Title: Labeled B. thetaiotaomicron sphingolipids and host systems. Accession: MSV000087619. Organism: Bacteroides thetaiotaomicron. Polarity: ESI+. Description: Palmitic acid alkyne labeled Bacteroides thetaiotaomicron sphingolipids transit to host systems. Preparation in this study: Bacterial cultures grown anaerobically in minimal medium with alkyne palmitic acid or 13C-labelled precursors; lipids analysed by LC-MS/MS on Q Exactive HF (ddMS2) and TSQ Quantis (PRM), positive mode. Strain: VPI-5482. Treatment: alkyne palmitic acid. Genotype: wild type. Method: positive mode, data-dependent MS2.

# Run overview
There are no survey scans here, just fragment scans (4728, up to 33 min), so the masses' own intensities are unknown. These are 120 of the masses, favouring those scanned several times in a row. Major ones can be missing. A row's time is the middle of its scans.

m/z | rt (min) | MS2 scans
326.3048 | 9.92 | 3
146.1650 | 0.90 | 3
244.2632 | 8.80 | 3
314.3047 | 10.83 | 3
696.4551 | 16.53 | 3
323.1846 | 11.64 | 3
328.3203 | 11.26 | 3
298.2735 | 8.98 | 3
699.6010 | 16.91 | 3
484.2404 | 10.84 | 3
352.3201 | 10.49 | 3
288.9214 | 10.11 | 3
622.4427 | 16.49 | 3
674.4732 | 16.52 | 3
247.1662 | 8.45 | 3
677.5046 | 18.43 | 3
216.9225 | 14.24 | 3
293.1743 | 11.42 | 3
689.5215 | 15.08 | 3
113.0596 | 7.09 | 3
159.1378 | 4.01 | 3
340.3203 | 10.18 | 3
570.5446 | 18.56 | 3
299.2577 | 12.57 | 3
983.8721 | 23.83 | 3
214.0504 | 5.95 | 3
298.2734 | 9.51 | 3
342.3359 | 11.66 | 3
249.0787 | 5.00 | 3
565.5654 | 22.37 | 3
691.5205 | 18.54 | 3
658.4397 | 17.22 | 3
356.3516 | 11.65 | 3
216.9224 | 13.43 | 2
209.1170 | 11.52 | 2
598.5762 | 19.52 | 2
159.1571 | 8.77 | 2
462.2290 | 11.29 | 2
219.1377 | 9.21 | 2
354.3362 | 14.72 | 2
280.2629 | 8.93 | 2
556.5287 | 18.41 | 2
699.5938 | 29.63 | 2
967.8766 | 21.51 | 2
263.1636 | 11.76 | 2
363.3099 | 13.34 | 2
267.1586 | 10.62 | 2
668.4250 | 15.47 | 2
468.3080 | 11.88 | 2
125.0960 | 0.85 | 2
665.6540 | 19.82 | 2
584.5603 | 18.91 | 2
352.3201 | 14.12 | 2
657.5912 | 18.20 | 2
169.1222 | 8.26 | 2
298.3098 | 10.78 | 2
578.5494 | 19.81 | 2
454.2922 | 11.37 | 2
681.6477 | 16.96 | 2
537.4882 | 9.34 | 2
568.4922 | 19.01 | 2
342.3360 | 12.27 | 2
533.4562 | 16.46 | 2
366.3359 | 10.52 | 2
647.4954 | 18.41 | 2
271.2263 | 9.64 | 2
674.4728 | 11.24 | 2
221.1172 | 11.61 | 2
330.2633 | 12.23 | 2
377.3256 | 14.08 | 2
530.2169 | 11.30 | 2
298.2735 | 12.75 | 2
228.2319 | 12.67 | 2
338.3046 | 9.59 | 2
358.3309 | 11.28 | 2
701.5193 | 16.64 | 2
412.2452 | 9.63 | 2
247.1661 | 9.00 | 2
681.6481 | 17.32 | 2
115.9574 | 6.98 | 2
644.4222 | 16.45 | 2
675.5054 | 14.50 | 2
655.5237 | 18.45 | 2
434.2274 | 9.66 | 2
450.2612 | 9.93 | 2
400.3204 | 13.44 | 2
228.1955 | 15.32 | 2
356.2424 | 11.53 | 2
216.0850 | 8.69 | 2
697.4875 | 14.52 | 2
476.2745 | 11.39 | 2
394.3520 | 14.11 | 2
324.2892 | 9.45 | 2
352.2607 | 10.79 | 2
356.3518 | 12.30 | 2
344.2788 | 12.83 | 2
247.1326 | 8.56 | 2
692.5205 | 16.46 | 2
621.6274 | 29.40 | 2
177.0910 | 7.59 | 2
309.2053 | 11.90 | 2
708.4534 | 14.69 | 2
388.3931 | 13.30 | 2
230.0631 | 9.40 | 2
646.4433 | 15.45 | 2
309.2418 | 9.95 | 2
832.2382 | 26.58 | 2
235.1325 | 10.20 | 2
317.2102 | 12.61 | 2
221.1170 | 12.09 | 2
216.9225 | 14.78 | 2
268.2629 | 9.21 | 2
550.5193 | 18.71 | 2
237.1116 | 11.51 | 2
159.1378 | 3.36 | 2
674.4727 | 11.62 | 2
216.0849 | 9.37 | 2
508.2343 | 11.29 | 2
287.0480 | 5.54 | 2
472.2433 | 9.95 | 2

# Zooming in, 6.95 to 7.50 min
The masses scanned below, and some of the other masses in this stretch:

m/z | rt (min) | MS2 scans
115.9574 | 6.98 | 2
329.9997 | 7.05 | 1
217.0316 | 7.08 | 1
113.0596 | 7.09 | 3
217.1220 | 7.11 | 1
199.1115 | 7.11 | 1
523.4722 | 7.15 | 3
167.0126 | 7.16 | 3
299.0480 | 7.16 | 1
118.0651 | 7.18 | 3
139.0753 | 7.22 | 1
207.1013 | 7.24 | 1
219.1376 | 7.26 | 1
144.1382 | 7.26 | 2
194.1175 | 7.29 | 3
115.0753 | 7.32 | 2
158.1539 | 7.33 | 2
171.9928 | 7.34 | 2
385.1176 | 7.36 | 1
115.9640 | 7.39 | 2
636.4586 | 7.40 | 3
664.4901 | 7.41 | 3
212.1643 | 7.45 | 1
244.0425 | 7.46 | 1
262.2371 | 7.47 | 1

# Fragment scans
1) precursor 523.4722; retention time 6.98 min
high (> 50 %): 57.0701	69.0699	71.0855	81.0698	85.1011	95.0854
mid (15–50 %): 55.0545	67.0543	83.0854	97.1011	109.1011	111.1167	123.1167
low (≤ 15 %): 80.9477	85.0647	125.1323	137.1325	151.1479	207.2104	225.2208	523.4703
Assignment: Ion formula C33H63O4+; adduct and structure open. Likely class: Glycerolipids.
Peaks:
  523.4703 = C33H63O4+ precursor
  151.1479 = C11H19+
  137.1325 = C10H17+
  125.1323 = C9H17+
  123.1167 = C9H15+
  111.1167 = C8H15+
  109.1011 = C8H13+
  97.1011 = C7H13+
  95.0854 = C7H11+
  85.1011 = C6H13+
  83.0854 = C6H11+
  81.0698 = C6H9+
  71.0855 = C5H11+
  69.0699 = C5H9+
  67.0543 = C5H7+
  57.0701 = C4H9+
  55.0545 = C4H7+

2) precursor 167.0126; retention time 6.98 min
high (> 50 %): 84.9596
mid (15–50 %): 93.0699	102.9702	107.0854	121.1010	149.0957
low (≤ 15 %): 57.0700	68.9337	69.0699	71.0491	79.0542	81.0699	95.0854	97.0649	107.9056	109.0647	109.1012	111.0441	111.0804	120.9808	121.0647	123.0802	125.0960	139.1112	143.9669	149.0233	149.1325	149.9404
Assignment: Not annotated.

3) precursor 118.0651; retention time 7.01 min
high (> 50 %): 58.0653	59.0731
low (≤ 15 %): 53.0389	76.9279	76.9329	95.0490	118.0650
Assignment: Ion formula C8H8N+; adduct and structure open.

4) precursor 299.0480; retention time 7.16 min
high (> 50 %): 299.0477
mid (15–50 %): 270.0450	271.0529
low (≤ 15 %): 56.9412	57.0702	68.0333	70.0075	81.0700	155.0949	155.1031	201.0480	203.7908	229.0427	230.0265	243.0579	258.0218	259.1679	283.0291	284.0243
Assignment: Mass differences fit CO to 271.0529. Candidate ion formulas, none certain: C15H11N2O3S+ 0.89. Top candidate: [M+H]+ of C15H10N2O3S. If C15H11N2O3S+: assigned product ions: 271.0529 C14H11N2O2S+, 258.0218 C13H8NO3S+, 243.0579 C13H11N2OS+, 230.0265 C12H8NO2S+, 229.0427 C12H9N2OS+, 201.0480 C11H9N2S+.

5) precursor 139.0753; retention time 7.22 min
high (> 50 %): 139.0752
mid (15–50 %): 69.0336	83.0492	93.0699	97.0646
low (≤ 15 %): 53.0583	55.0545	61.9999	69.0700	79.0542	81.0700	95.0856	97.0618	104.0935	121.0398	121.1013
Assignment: Likely formula C8H10O2 ([M+H]+, ion C8H11O2+).
Chance of each structure for C8H10O2 [M+H]+:
  4-Hydroxyphenylethanol, OCCc1ccc(O)cc1, p=29%
  1-ethenyl-7-oxabicyclo[4.1.0]heptan-2-one, C=CC12OC1CCCC2=O, p=4%
  other, p=67%
Peaks:
  139.0752 = C8H11O2+ precursor
  97.0646 = C6H9O+
  95.0856 = C7H11+
  93.0699 = C7H9+
  83.0492 = C5H7O+
  81.0700 = C6H9+
  79.0542 = C6H7+
  69.0700 = C5H9+
  69.0336 = C4H5O+
  55.0545 = C4H7+

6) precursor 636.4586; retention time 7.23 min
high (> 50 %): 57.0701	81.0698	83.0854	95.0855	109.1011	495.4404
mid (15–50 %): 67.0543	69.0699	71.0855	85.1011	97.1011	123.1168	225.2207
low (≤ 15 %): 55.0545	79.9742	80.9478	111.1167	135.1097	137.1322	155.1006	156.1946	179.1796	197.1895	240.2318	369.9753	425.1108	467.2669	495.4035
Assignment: Fragments are those of a phosphatidylethanolamine. Mass fits PE 28:0, C33H66NO8P, as [M+H]+.
Peaks:
  495.4404 = C31H59O4+
  495.4035 = C30H55O5+
  240.2318 = C15H30NO+
  225.2207 = C15H29O+
  197.1895 = C13H25O+
  179.1796 = C13H23+
  137.1322 = C10H17+
  123.1168 = C9H15+
  111.1167 = C8H15+
  109.1011 = C8H13+
  97.1011 = C7H13+
  95.0855 = C7H11+
  85.1011 = C6H13+
  83.0854 = C6H11+
  81.0698 = C6H9+
  71.0855 = C5H11+
  69.0699 = C5H9+
  67.0543 = C5H7+
  57.0701 = C4H9+
  55.0545 = C4H7+

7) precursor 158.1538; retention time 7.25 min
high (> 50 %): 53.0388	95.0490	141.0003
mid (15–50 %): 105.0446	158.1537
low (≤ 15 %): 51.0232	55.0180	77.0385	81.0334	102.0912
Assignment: Ion formula probably C9H20NO+. Some main peaks are unassigned, so the spectrum may be mixed.

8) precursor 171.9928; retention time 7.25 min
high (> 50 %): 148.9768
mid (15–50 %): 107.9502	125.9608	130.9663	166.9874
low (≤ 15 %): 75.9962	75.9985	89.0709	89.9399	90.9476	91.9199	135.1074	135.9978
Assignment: Reads as inorganic or metal-containing ion.

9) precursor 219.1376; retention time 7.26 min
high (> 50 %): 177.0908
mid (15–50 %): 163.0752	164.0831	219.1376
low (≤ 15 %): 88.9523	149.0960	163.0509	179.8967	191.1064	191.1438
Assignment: Ion formula C14H19O2+; adduct and structure open.
Chance of each structure for C14H18O2 [M+H]+:
  2,2,7,7-tetramethyl-3,6-dihydrofuro[3,2-g][1]benzofuran, CC1(C)Cc2ccc3c(c2O1)OC(C)(C)C3, p=6%
  3,8-dimethyl-2,3,4,7,8,9-hexahydropyrano[2,3-g]chromene, CC1COc2cc3c(cc2C1)OCC(C)C3, p=5%
  2,2-dimethyl-7-(2-methylprop-2-enoxy)-3H-1-benzofuran, C=C(C)COc1cccc2c1OC(C)(C)C2, p=4%
  other, p=85%
Peaks:
  219.1376 = C14H19O2+ precursor
  191.1064 = C12H15O2+
  177.0908 = C11H13O2+
  164.0831 = C10H12O2+•
  163.0752 = C10H11O2+

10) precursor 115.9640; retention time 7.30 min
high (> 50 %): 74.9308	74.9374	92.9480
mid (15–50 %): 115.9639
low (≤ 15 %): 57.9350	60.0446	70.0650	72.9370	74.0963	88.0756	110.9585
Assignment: No annotation.

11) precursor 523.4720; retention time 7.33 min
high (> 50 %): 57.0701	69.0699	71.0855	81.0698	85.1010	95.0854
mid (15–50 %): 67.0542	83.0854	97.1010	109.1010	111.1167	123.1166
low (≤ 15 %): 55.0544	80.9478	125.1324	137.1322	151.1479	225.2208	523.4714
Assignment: Likely formula C33H64O5 ([M+H-H2O]+, ion C33H63O4+). Likely class: Glycerolipids.
Peaks:
  523.4714 = C33H63O4+ precursor
  225.2208 = C15H29O+
  151.1479 = C11H19+
  137.1322 = C10H17+
  125.1324 = C9H17+
  123.1166 = C9H15+
  111.1167 = C8H15+
  109.1010 = C8H13+
  97.1010 = C7H13+
  95.0854 = C7H11+
  85.1010 = C6H13+
  83.0854 = C6H11+
  81.0698 = C6H9+
  71.0855 = C5H11+
  69.0699 = C5H9+
  67.0542 = C5H7+
  57.0701 = C4H9+
  55.0544 = C4H7+

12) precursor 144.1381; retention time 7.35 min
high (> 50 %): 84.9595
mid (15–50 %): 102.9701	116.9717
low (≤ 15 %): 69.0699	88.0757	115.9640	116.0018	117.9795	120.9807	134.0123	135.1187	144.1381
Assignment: Ion formula probably C8H18NO+. Some main peaks are unassigned, so the spectrum may be mixed.

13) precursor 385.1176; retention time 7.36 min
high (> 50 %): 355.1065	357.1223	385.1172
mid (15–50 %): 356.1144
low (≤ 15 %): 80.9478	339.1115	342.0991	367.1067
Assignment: Mass differences fit H2O to 367.1067, CO to 357.1223, CH2O to 355.1065. Candidate ion formulas, none certain: C23H17N2O4+ 0.86. Top candidate: [M+H]+ of C23H16N2O4. If C23H17N2O4+: assigned ions: 367.1067 C23H15N2O3+, 357.1223 C22H17N2O3+, 355.1065 C22H15N2O3+, 339.1115 C22H15N2O2+.

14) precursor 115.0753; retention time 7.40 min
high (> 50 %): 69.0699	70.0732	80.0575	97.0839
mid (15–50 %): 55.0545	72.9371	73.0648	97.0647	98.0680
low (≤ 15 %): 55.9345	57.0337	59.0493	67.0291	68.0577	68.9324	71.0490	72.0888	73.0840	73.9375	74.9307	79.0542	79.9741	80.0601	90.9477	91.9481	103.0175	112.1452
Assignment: Likely formula C6H10O2 ([M+H]+, ion C6H11O2+).

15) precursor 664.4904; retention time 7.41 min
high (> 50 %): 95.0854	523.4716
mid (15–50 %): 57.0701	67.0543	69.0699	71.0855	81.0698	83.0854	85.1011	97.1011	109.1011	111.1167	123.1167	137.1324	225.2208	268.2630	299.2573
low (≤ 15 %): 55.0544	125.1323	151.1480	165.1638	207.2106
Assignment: Lipid: PE 30:0 (C35H70NO8P, [M+H]+).
Peaks:
  523.4716 = C33H63O4+
  299.2573 = C18H35O3+
  268.2630 = C17H34NO+
  225.2208 = C15H29O+
  207.2106 = C15H27+
  151.1480 = C11H19+
  137.1324 = C10H17+
  125.1323 = C9H17+
  123.1167 = C9H15+
  111.1167 = C8H15+
  109.1011 = C8H13+
  97.1011 = C7H13+
  95.0854 = C7H11+
  85.1011 = C6H13+
  83.0854 = C6H11+
  81.0698 = C6H9+
  71.0855 = C5H11+
  69.0699 = C5H9+
  67.0543 = C5H7+
  57.0701 = C4H9+
  55.0544 = C4H7+

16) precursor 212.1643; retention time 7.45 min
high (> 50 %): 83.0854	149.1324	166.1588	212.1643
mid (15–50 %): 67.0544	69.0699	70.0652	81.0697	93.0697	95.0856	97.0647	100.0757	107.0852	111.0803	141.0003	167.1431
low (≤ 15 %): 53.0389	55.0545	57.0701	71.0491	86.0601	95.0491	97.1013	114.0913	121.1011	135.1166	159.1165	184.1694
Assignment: Level 3: related to the [M+H-H2O]+ ion of Dodecanedioic acid, O=C(O)CCCCCCCCCCC(=O)O, with +HN -O (-0.9840 Da). That gives C12H22NO2+. The scaffold is a hypothesis.
Peaks:
  212.1643 = C12H22NO2+ precursor
  167.1431 = C11H19O+
  166.1588 = C11H20N+
  159.1165 = C12H15+
  149.1324 = C11H17+
  135.1166 = C10H15+
  121.1011 = C9H13+
  114.0913 = C6H12NO+
  111.0803 = C7H11O+
  107.0852 = C8H11+
  97.1013 = C7H13+
  97.0647 = C6H9O+
  95.0856 = C7H11+
  93.0697 = C7H9+
  83.0854 = C6H11+
  81.0697 = C6H9+
  71.0491 = C4H7O+
  70.0652 = C4H8N+
  69.0699 = C5H9+
  67.0544 = C5H7+
  57.0701 = C4H9+
  55.0545 = C4H7+

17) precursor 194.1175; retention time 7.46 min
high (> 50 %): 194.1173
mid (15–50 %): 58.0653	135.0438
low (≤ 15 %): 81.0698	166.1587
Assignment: [M]+ of C11H16NO2; a weak lead is (4-carboxyphenyl)methyl-trimethylazanium, C[N+](C)(C)Cc1ccc(C(=O)O)cc1 or something close to it.
Chance of each structure for C11H16NO2 [M]+:
  (4-carboxyphenyl)methyl-trimethylazanium, C[N+](C)(C)Cc1ccc(C(=O)O)cc1, p=34%
  (3-carboxyphenyl)methyl-trimethylazanium, C[N+](C)(C)Cc1cccc(C(=O)O)c1, p=6%
  other, p=60%
Peaks:
  194.1173 = C11H16NO2+ precursor
  135.0438 = C8H7O2+
  81.0698 = C6H9+
  58.0653 = C3H8N+

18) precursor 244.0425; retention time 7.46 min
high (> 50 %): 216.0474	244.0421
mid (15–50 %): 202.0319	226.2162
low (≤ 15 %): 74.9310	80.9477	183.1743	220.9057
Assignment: Ion formula probably C13H10NO2S+.
Peaks:
  244.0421 = C13H10NO2S+ precursor
  216.0474 = C12H10NOS+
  202.0319 = C11H8NOS+

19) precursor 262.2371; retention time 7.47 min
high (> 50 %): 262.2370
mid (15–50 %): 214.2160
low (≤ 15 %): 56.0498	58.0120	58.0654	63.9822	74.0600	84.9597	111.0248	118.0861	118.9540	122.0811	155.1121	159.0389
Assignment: Ion formula probably C14H32NO3+.
Chance of each structure for C14H32NO3 [M]+:
  CCCCCCCCCC[N+](O)(CCO)CCO (in silico), p=12%
  other, p=88%
Peaks:
  262.2370 = C14H32NO3+ precursor
  214.2160 = C13H28NO+
  122.0811 = C4H12NO3+
  118.0861 = C5H12NO2+
  74.0600 = C3H8NO+
  58.0654 = C3H8N+
  56.0498 = C3H6N+

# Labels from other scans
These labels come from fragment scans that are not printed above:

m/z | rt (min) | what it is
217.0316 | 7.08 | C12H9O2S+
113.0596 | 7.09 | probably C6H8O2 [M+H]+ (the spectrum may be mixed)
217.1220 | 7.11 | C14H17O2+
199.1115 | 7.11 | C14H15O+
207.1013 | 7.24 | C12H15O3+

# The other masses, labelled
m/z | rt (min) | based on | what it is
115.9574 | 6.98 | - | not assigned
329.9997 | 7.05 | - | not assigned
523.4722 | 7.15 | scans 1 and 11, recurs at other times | probably C33H64O5 [M+H-H2O]+ (perhaps background, or a peak's tail)
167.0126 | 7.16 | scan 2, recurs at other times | not assigned (perhaps background, or a peak's tail)
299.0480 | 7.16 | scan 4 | not assigned
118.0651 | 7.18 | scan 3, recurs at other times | probably C8H8N+ (perhaps background, or a peak's tail)
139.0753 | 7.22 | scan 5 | probably C8H10O2 [M+H]+
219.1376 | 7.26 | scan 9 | C14H19O2+
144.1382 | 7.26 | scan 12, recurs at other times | tentatively C8H18NO+ (the spectrum may be mixed) (perhaps background, or a peak's tail)
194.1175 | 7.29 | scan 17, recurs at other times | tentatively (4-carboxyphenyl)methyl-trimethylazanium or an isomer, C11H16NO2 [M]+, usually a lab contaminant (perhaps background, or a peak's tail)
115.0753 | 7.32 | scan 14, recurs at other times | probably C6H10O2 [M+H]+ (perhaps background, or a peak's tail)
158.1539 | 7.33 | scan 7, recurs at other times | tentatively C9H20NO+ (the spectrum may be mixed) (perhaps background, or a peak's tail)
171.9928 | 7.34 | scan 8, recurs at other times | probably an inorganic or metal-containing ion (perhaps background, or a peak's tail)
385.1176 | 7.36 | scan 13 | not assigned
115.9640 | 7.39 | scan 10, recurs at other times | not assigned (perhaps background, or a peak's tail)
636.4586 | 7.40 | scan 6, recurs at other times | PE 28:0, C33H66NO8P [M+H]+ (perhaps background, or a peak's tail)
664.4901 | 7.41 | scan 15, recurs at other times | PE 30:0, C35H70NO8P [M+H]+ (perhaps background, or a peak's tail)
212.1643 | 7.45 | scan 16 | C12H22NO2+
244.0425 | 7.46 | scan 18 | tentatively C13H10NO2S+
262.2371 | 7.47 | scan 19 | tentatively C14H32NO3+